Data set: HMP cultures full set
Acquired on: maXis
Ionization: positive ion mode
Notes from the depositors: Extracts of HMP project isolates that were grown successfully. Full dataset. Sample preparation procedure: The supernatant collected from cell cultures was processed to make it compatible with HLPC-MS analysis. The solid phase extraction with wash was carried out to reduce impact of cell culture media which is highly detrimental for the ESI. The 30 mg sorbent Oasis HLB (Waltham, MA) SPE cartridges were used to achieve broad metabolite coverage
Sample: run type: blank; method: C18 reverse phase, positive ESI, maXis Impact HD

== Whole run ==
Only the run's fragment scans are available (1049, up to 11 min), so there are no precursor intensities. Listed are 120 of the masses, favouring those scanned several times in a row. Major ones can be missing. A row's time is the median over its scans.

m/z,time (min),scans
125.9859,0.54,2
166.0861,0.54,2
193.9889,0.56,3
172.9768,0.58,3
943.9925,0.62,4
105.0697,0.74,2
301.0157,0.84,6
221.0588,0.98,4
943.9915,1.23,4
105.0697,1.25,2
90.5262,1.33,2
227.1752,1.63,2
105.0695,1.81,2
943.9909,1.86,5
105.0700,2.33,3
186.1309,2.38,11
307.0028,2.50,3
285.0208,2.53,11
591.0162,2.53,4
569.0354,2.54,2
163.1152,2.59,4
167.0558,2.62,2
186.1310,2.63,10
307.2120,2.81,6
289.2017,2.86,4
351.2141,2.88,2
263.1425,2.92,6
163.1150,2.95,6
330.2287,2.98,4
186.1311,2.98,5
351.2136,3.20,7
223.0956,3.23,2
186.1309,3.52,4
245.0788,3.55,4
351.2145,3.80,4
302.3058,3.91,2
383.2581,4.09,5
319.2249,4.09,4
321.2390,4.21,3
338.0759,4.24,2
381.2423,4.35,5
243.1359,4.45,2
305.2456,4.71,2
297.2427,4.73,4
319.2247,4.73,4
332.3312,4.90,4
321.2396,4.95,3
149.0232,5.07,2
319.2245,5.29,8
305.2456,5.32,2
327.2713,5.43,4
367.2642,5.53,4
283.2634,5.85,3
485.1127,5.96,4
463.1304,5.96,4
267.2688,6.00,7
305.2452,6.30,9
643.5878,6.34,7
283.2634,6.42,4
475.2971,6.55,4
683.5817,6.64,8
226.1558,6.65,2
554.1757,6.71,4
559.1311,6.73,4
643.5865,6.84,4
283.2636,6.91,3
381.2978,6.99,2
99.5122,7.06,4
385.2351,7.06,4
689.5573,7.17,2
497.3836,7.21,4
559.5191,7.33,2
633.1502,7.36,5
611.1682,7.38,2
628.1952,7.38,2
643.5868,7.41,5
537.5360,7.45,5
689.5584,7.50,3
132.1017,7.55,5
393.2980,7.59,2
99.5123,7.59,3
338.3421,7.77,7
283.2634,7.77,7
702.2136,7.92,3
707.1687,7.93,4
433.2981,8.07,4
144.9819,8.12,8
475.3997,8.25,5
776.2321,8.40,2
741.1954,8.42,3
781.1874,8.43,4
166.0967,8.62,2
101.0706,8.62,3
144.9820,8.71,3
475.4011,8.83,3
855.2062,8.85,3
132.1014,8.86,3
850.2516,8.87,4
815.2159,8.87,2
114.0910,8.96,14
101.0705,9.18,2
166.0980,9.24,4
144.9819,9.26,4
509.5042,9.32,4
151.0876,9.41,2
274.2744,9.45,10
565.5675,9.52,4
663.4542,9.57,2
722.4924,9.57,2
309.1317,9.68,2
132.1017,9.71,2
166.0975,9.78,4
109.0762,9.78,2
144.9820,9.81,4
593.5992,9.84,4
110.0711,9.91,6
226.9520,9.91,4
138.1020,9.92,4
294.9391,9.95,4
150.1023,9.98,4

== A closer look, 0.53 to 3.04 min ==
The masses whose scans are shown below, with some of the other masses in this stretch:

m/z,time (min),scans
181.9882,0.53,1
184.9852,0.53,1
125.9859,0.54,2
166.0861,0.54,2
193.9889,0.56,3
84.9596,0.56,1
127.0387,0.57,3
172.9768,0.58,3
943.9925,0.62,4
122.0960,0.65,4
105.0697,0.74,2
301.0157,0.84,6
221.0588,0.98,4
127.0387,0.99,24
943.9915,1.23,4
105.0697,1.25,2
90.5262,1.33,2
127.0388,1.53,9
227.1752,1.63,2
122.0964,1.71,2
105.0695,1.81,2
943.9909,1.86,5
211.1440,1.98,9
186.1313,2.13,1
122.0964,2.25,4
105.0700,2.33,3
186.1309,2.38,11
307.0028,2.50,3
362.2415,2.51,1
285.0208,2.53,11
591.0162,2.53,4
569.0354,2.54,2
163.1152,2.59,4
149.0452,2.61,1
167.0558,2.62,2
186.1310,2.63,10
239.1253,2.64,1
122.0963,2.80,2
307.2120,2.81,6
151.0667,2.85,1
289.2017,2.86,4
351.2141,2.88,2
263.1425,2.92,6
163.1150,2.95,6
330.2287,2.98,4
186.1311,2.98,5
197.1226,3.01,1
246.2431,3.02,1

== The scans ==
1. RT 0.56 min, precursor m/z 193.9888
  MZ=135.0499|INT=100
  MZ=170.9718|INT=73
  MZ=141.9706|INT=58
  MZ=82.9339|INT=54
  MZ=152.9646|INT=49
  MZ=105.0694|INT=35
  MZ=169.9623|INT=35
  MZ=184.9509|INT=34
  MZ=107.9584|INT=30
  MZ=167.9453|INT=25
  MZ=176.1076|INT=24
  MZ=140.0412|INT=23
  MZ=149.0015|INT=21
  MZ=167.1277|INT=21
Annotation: No formula scored well. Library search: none.

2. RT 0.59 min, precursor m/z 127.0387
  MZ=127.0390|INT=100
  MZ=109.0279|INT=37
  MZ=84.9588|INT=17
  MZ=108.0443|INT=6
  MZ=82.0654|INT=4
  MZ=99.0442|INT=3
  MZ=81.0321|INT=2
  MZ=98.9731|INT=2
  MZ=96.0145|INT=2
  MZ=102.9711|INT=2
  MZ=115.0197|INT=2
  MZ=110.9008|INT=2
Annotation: The ion is C6H7O3+.
Peaks:
- 81.0321 C5H5O+ (loss of CH2O2)
- 99.0442 C5H7O2+ (loss of CO)
- 109.0279 C6H5O2+ (loss of H2O)
- 127.0390 C6H7O3+ precursor

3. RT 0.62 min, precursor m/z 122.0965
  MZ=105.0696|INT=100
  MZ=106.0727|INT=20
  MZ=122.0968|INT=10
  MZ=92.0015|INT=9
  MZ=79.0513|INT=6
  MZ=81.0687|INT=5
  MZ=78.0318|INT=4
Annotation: The ion is C8H12N+. Class: Benzene and substituted derivatives.
Peaks:
- 81.0687 C6H9+ (loss of C2H3N)
- 105.0696 C8H9+ (loss of NH3)
- 122.0968 C8H12N+ precursor

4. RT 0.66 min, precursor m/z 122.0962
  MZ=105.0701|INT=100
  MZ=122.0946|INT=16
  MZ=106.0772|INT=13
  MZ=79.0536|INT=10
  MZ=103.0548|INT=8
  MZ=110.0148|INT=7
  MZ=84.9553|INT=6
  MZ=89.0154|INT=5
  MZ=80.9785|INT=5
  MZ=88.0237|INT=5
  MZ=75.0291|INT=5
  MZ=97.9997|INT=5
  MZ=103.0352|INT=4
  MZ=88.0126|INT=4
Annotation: The ion is C8H12N+. Class: Benzene and substituted derivatives. This scan alone may not settle the call.
Peaks:
- 79.0536 C6H7+ (loss of C2H5N)
- 105.0701 C8H9+ (loss of NH3)
- 106.0772 C8H10+•

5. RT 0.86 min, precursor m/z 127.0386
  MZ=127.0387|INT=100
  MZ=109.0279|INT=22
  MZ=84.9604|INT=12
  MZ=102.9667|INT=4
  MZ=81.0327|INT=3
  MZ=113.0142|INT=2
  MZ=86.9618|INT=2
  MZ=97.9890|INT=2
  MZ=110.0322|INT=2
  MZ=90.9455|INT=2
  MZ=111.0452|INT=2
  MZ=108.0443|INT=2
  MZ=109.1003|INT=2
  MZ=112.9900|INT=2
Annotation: The ion is C6H7O3+.
Peaks:
- 81.0327 C5H5O+ (loss of CH2O2)
- 109.0279 C6H5O2+ (loss of H2O)
- 127.0387 C6H7O3+ precursor

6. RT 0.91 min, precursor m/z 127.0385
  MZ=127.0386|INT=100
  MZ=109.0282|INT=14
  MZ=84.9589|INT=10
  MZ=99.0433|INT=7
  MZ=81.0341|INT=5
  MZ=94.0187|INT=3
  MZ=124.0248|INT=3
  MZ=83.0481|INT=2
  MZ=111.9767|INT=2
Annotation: The ion is C6H7O3+.
Peaks:
- 81.0341 C5H5O+ (loss of CH2O2)
- 83.0481 C5H7O+ (loss of CO2)
- 99.0433 C5H7O2+ (loss of CO)
- 109.0282 C6H5O2+ (loss of H2O)
- 127.0386 C6H7O3+ precursor

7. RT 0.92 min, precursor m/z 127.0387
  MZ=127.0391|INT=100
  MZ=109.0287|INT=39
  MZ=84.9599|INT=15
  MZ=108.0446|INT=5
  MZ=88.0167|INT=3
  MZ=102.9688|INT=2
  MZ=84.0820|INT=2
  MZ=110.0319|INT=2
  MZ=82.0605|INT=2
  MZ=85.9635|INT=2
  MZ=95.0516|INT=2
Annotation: The ion is C6H7O3+.
Peaks:
- 109.0287 C6H5O2+ (loss of H2O)
- 127.0391 C6H7O3+ precursor

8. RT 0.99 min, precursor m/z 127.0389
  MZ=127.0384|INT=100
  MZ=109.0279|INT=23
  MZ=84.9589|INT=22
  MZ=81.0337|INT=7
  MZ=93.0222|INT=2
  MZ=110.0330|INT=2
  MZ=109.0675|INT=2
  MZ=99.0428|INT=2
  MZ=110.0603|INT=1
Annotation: The ion is C6H7O3+.
Peaks:
- 81.0337 C5H5O+ (loss of CH2O2)
- 99.0428 C5H7O2+ (loss of CO)
- 109.0279 C6H5O2+ (loss of H2O)
- 127.0384 C6H7O3+ precursor

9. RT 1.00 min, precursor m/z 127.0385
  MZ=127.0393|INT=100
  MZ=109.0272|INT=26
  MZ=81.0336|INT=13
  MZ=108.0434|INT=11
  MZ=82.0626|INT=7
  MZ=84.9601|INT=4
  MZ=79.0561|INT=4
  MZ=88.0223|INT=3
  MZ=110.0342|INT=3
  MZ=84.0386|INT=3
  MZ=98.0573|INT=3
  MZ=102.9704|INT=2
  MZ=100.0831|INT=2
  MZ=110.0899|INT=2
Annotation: The ion is C6H7O3+.
Peaks:
- 81.0336 C5H5O+ (loss of CH2O2)
- 109.0272 C6H5O2+ (loss of H2O)
- 127.0393 C6H7O3+ precursor

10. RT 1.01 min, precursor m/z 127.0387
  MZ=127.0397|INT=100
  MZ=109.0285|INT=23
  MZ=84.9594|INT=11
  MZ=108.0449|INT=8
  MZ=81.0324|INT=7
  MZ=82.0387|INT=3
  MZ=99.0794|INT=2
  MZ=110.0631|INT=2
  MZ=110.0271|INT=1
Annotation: The ion is C6H7O3+.
Peaks:
- 81.0324 C5H5O+ (loss of CH2O2)
- 109.0285 C6H5O2+ (loss of H2O)
- 127.0397 C6H7O3+ precursor

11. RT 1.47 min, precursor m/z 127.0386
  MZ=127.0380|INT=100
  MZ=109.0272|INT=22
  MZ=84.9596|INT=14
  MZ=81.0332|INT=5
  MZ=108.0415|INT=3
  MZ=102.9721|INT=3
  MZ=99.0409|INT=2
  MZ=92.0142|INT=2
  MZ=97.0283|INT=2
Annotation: The ion is C6H7O3+.
Peaks:
- 81.0332 C5H5O+ (loss of CH2O2)
- 97.0283 C5H5O2+ (loss of CH2O)
- 109.0272 C6H5O2+ (loss of H2O)
- 127.0380 C6H7O3+ precursor

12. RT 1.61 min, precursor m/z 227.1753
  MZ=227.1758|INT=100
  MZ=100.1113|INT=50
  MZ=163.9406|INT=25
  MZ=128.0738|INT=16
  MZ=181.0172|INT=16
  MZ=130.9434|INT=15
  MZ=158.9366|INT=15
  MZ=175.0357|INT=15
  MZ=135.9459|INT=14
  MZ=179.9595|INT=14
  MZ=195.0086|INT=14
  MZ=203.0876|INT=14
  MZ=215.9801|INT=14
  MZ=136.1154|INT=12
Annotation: Best ion formula, uncertain: C12H23N2O2+. Some main peaks are unassigned, so the spectrum may be mixed.

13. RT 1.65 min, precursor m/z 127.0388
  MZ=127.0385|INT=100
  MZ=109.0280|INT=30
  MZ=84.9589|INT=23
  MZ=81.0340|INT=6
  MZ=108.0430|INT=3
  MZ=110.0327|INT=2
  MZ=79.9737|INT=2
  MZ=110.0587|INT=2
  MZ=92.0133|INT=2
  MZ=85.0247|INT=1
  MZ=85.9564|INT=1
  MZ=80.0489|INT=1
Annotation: The ion is C6H7O3+.
Peaks:
- 81.0340 C5H5O+ (loss of CH2O2)
- 109.0280 C6H5O2+ (loss of H2O)
- 127.0385 C6H7O3+ precursor

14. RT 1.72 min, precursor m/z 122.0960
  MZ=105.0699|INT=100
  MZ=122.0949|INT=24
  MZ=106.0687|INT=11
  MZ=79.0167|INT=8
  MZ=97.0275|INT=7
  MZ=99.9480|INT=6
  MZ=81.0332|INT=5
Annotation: The ion is C8H12N+. Class: Benzene and substituted derivatives.
Peaks:
- 105.0699 C8H9+ (loss of NH3)
- 122.0949 C8H12N+ precursor

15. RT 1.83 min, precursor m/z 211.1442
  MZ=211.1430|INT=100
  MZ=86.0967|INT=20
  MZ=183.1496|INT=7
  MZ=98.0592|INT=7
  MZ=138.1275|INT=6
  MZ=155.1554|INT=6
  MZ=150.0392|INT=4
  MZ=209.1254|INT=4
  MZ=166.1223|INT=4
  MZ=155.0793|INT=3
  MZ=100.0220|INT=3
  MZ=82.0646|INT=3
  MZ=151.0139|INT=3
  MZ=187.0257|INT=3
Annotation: The ion is C11H19N2O2+. Class: Carboxylic acids and derivatives.
Peaks:
- 82.0646 C5H8N+ (loss of C6H11NO2)
- 86.0967 C5H12N+ (loss of C6H7NO2)
- 98.0592 C5H8NO+ (loss of C6H11NO)
- 138.1275 C9H16N+ (loss of C2H3NO2)
- 166.1223 C10H16NO+ (loss of CH3NO)
- 183.1496 C10H19N2O+ (loss of CO)
- 211.1430 C11H19N2O2+ precursor

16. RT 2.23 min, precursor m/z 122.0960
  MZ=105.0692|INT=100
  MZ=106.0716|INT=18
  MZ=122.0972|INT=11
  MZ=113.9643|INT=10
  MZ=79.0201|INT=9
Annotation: The ion is C8H12N+. Class: Benzene and substituted derivatives.
Peaks:
- 105.0692 C8H9+ (loss of NH3)
- 122.0972 C8H12N+ precursor

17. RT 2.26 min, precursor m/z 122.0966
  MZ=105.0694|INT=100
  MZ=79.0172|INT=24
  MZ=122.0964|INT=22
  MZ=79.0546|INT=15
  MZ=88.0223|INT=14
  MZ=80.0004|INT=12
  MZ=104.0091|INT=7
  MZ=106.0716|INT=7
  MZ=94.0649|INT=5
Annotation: The ion is C8H12N+. Class: Benzene and substituted derivatives.
Peaks:
- 79.0546 C6H7+ (loss of C2H5N)
- 94.0649 C6H8N+ (loss of C2H4)
- 105.0694 C8H9+ (loss of NH3)
- 122.0964 C8H12N+ precursor

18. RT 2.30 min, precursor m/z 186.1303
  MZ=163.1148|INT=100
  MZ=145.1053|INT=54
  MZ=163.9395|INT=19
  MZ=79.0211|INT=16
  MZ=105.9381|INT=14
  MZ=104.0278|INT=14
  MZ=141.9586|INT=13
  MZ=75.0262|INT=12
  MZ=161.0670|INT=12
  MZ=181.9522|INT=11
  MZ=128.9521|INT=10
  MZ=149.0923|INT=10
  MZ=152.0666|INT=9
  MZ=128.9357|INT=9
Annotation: No formula scored well. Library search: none.

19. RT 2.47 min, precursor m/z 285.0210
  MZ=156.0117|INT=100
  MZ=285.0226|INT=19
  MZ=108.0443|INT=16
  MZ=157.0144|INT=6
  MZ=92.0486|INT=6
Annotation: [M+H]+ of C10H9ClN4O2S: Sulfachloropyridazine, Nc1ccc(S(=O)(=O)Nc2ccc(Cl)nn2)cc1. Class: Benzene and substituted derivatives.
Structure candidates for C10H9ClN4O2S [M+H]+, most likely first:
- Sulfachloropyridazine, Nc1ccc(S(=O)(=O)Nc2ccc(Cl)nn2)cc1 (0.91)
- Sulfaclozine, Nc1ccc(S(=O)(=O)Nc2cncc(Cl)n2)cc1 (0.04)
- not listed (0.05)
Peaks:
- 92.0486 C6H6N+ from *c1ccc(N)cc1
- 108.0443 C6H6NO+ (loss of C4H4ClN3OS)
- 156.0117 C6H6NO2S+ from *S(=O)(=O)c1ccc(N)cc1
- 285.0226 C10H10ClN4O2S+ precursor

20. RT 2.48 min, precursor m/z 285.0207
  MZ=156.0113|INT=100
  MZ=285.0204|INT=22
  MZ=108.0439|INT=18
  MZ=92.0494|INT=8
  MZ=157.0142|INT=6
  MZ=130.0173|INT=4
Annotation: [M+H]+ of C10H9ClN4O2S: Sulfachloropyridazine, Nc1ccc(S(=O)(=O)Nc2ccc(Cl)nn2)cc1. Class: Benzene and substituted derivatives.
Structure candidates for C10H9ClN4O2S [M+H]+, most likely first:
- Sulfachloropyridazine, Nc1ccc(S(=O)(=O)Nc2ccc(Cl)nn2)cc1 (0.91)
- Sulfaclozine, Nc1ccc(S(=O)(=O)Nc2cncc(Cl)n2)cc1 (0.04)
- not listed (0.05)
Peaks:
- 92.0494 C6H6N+ from *c1ccc(N)cc1
- 108.0439 C6H6NO+ (loss of C4H4ClN3OS)
- 156.0113 C6H6NO2S+ from *S(=O)(=O)c1ccc(N)cc1
- 285.0204 C10H10ClN4O2S+ precursor

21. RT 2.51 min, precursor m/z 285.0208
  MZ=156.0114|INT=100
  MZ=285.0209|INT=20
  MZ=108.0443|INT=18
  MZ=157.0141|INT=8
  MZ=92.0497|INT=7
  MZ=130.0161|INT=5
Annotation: [M+H]+ of C10H9ClN4O2S: Sulfachloropyridazine, Nc1ccc(S(=O)(=O)Nc2ccc(Cl)nn2)cc1. Class: Benzene and substituted derivatives.
Structure candidates for C10H9ClN4O2S [M+H]+, most likely first:
- Sulfachloropyridazine, Nc1ccc(S(=O)(=O)Nc2ccc(Cl)nn2)cc1 (0.91)
- Sulfaclozine, Nc1ccc(S(=O)(=O)Nc2cncc(Cl)n2)cc1 (0.04)
- not listed (0.05)
Peaks:
- 92.0497 C6H6N+ from *c1ccc(N)cc1
- 108.0443 C6H6NO+ (loss of C4H4ClN3OS)
- 130.0161 C4H5ClN3+ from *Nc1ccc(Cl)nn1
- 156.0114 C6H6NO2S+ from *S(=O)(=O)c1ccc(N)cc1
- 285.0209 C10H10ClN4O2S+ precursor

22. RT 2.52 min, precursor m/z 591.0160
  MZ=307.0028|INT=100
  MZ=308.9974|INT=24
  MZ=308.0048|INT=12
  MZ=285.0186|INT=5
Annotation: Appears at about the same time as scan 19, and together they fit one molecule, C10H9ClN4O2S, as [M+H]+ there and [2M+Na]+ here. That would make the ion C20H18Cl2N8NaO4S2+.

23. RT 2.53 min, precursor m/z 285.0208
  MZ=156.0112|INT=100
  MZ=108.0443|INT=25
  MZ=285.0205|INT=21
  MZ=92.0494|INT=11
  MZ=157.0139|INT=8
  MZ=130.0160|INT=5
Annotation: C10H9ClN4O2S, seen as [M+H]+. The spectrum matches Sulfachloropyridazine, Nc1ccc(S(=O)(=O)Nc2ccc(Cl)nn2)cc1 (MSI level 2). Ambiguous: Sulfaclozine (Nc1ccc(S(=O)(=O)Nc2cncc(Cl)n2)cc1) fits too. (Benzenoids / Benzene and substituted derivatives).
Peaks:
- 92.0494 C6H6N+ (loss of C4H4ClN3O2S)
- 108.0443 C6H6NO+ (loss of C4H4ClN3OS)
- 130.0160 C4H5ClN3+ (loss of C6H5NO2S)
- 156.0112 C6H6NO2S+ (loss of C4H4ClN3)
- 285.0205 C10H10ClN4O2S+ precursor

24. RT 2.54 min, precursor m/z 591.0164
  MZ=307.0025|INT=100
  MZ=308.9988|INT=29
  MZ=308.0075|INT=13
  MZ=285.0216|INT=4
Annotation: Appears at about the same time as scan 19, and the two masses fit one molecule, C10H9ClN4O2S, as [M+H]+ there and [2M+Na]+ here. The ion is then C20H18Cl2N8NaO4S2+.

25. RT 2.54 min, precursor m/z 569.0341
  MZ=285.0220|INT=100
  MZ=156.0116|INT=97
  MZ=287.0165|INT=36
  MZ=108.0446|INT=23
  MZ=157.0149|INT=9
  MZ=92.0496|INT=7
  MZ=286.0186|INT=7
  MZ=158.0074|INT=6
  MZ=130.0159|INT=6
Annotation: Elutes with scan 19, and together they fit one molecule, C10H9ClN4O2S, as [M+H]+ there and [2M+H]+ here. So this ion is probably C20H19Cl2N8O4S2+.
Peaks:
- 92.0496 C6H6N+
- 108.0446 C6H6NO+
- 130.0159 C4H5ClN3+
- 156.0116 C6H6NO2S+

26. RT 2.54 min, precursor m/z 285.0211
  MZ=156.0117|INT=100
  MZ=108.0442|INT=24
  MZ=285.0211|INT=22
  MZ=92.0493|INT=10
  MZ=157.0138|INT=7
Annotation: Level 2: Sulfachloropyridazine | C10H9ClN4O2S | [M+H]+ | Nc1ccc(S(=O)(=O)Nc2ccc(Cl)nn2)cc1 The isomer Sulfaclozine (Nc1ccc(S(=O)(=O)Nc2cncc(Cl)n2)cc1) fits about as well. Belongs to Benzene and substituted derivatives.
Peaks:
- 92.0493 C6H6N+ (loss of C4H4ClN3O2S)
- 108.0442 C6H6NO+ (loss of C4H4ClN3OS)
- 156.0117 C6H6NO2S+ (loss of C4H4ClN3)
- 285.0211 C10H10ClN4O2S+ precursor

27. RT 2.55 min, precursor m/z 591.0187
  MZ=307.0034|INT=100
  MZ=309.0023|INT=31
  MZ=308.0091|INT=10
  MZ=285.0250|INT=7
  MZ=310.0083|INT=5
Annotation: Elutes with scan 19, and together they fit one molecule, C10H9ClN4O2S, as [M+H]+ there and [2M+Na]+ here. So this ion is probably C20H18Cl2N8NaO4S2+.

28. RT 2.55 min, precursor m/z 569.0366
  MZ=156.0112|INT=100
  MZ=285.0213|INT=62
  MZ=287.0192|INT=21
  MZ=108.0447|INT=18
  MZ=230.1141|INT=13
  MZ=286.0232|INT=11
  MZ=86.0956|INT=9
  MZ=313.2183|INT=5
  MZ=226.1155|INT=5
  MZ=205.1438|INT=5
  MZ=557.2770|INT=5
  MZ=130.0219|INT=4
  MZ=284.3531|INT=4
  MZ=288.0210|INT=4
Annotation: Elutes with scan 19, and together they fit one molecule, C10H9ClN4O2S, as [M+H]+ there and [2M+H]+ here. So this ion is probably C20H19Cl2N8O4S2+.
Peaks:
- 86.0956 C5H12N+
- 108.0447 C6H6NO+

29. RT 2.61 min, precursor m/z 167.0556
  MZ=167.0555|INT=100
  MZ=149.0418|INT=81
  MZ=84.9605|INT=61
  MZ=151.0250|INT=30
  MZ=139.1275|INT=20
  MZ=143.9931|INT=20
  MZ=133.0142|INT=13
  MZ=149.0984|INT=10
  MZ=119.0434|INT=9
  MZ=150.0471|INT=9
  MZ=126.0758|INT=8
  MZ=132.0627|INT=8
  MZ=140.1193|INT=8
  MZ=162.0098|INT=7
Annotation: Best ion formula, uncertain: C5H11O6+. The call may need more than this one scan.

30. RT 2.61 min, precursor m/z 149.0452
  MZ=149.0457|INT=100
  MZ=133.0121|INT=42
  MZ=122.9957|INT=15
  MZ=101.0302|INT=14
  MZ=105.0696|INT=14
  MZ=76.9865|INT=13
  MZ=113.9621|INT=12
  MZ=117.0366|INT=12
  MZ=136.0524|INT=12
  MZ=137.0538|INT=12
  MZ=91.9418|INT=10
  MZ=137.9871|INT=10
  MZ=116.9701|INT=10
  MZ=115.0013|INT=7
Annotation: No formula scored well. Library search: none.

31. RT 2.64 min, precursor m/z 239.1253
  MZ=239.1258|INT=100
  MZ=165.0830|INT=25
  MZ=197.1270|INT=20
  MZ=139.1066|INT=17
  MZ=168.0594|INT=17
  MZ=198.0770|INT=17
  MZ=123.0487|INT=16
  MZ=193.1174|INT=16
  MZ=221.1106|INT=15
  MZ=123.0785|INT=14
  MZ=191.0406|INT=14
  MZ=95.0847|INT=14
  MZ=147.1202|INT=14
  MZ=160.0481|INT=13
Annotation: Best ion formula, uncertain: C11H20NaO4+. The call may need more than this one scan. Some main peaks are unassigned, so the spectrum may be mixed.

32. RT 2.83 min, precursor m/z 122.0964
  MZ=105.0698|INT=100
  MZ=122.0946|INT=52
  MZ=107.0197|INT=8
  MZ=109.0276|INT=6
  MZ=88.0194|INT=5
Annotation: The ion is C8H12N+.
Peaks:
- 105.0698 C8H9+ (loss of NH3)
- 122.0946 C8H12N+ precursor

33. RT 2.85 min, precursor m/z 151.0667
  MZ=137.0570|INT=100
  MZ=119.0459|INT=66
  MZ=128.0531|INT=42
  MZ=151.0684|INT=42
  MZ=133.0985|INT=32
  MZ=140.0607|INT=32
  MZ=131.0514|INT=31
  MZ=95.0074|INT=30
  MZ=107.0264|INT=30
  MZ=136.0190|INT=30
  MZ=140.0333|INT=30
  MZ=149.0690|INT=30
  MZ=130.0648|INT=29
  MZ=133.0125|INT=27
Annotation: No formula scored well. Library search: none.

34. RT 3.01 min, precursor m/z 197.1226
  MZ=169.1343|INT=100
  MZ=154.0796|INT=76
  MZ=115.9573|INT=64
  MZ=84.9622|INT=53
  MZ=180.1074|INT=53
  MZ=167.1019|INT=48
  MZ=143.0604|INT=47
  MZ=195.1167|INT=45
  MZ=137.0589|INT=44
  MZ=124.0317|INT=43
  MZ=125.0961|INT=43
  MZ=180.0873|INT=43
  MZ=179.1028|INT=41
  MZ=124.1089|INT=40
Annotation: No formula scored well. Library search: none.

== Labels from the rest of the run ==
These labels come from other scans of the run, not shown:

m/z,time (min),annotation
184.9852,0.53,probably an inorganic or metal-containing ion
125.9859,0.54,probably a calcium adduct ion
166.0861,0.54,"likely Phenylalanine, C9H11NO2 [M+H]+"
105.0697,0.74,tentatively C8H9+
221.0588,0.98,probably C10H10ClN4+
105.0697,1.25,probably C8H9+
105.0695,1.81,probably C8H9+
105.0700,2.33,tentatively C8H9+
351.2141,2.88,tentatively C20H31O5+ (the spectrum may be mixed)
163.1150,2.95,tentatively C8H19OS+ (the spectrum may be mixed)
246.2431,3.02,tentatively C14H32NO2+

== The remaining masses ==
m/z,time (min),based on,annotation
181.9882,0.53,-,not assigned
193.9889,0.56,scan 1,not assigned
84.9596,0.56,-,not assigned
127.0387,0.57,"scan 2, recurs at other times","C6H7O3+ (perhaps background, or a peak's tail)"
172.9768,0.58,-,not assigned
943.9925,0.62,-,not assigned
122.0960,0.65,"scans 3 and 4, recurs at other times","C8H12N+ (perhaps background, or a peak's tail)"
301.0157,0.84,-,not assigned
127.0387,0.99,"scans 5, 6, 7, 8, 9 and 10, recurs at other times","C6H7O3+ (perhaps background, or a peak's tail)"
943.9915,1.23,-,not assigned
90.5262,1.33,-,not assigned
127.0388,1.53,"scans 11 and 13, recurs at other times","C6H7O3+ (perhaps background, or a peak's tail)"
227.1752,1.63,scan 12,tentatively C12H23N2O2+ (the spectrum may be mixed)
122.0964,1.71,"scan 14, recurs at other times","C8H12N+ (perhaps background, or a peak's tail)"
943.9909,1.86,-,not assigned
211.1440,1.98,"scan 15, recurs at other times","C11H19N2O2+ (perhaps background, or a peak's tail)"
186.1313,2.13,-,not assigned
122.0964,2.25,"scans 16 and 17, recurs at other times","C8H12N+ (perhaps background, or a peak's tail)"
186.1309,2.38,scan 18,not assigned
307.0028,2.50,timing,"probably [M+Na]+ of the molecule that gives 285.0208 (Sulfachloropyridazine), often an added standard"
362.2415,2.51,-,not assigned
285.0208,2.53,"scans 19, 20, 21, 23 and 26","Sulfachloropyridazine, C10H9ClN4O2S [M+H]+, often an added standard"
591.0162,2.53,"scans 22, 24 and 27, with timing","probably [2M+Na]+ of the molecule that gives 285.0208 (Sulfachloropyridazine), often an added standard"
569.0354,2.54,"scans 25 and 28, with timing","probably [2M+H]+ of the molecule that gives 285.0208 (Sulfachloropyridazine), often an added standard"
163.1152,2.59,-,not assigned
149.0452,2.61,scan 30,not assigned
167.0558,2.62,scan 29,tentatively C5H11O6+
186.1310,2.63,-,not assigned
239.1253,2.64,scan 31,tentatively C11H20NaO4+ (the spectrum may be mixed)
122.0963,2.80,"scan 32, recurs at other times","C8H12N+ (perhaps background, or a peak's tail)"
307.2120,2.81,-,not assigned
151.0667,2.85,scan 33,not assigned
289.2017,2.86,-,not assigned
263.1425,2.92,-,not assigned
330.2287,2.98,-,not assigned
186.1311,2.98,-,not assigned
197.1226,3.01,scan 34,not assigned

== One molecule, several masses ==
- At 2.53 min, 4 masses probably come from one molecule, Sulfachloropyridazine (C10H9ClN4O2S), often an added standard: 285.0208 [M+H]+, 307.0028 [M+Na]+, 569.0354 [2M+H]+ and 591.0162 [2M+Na]+.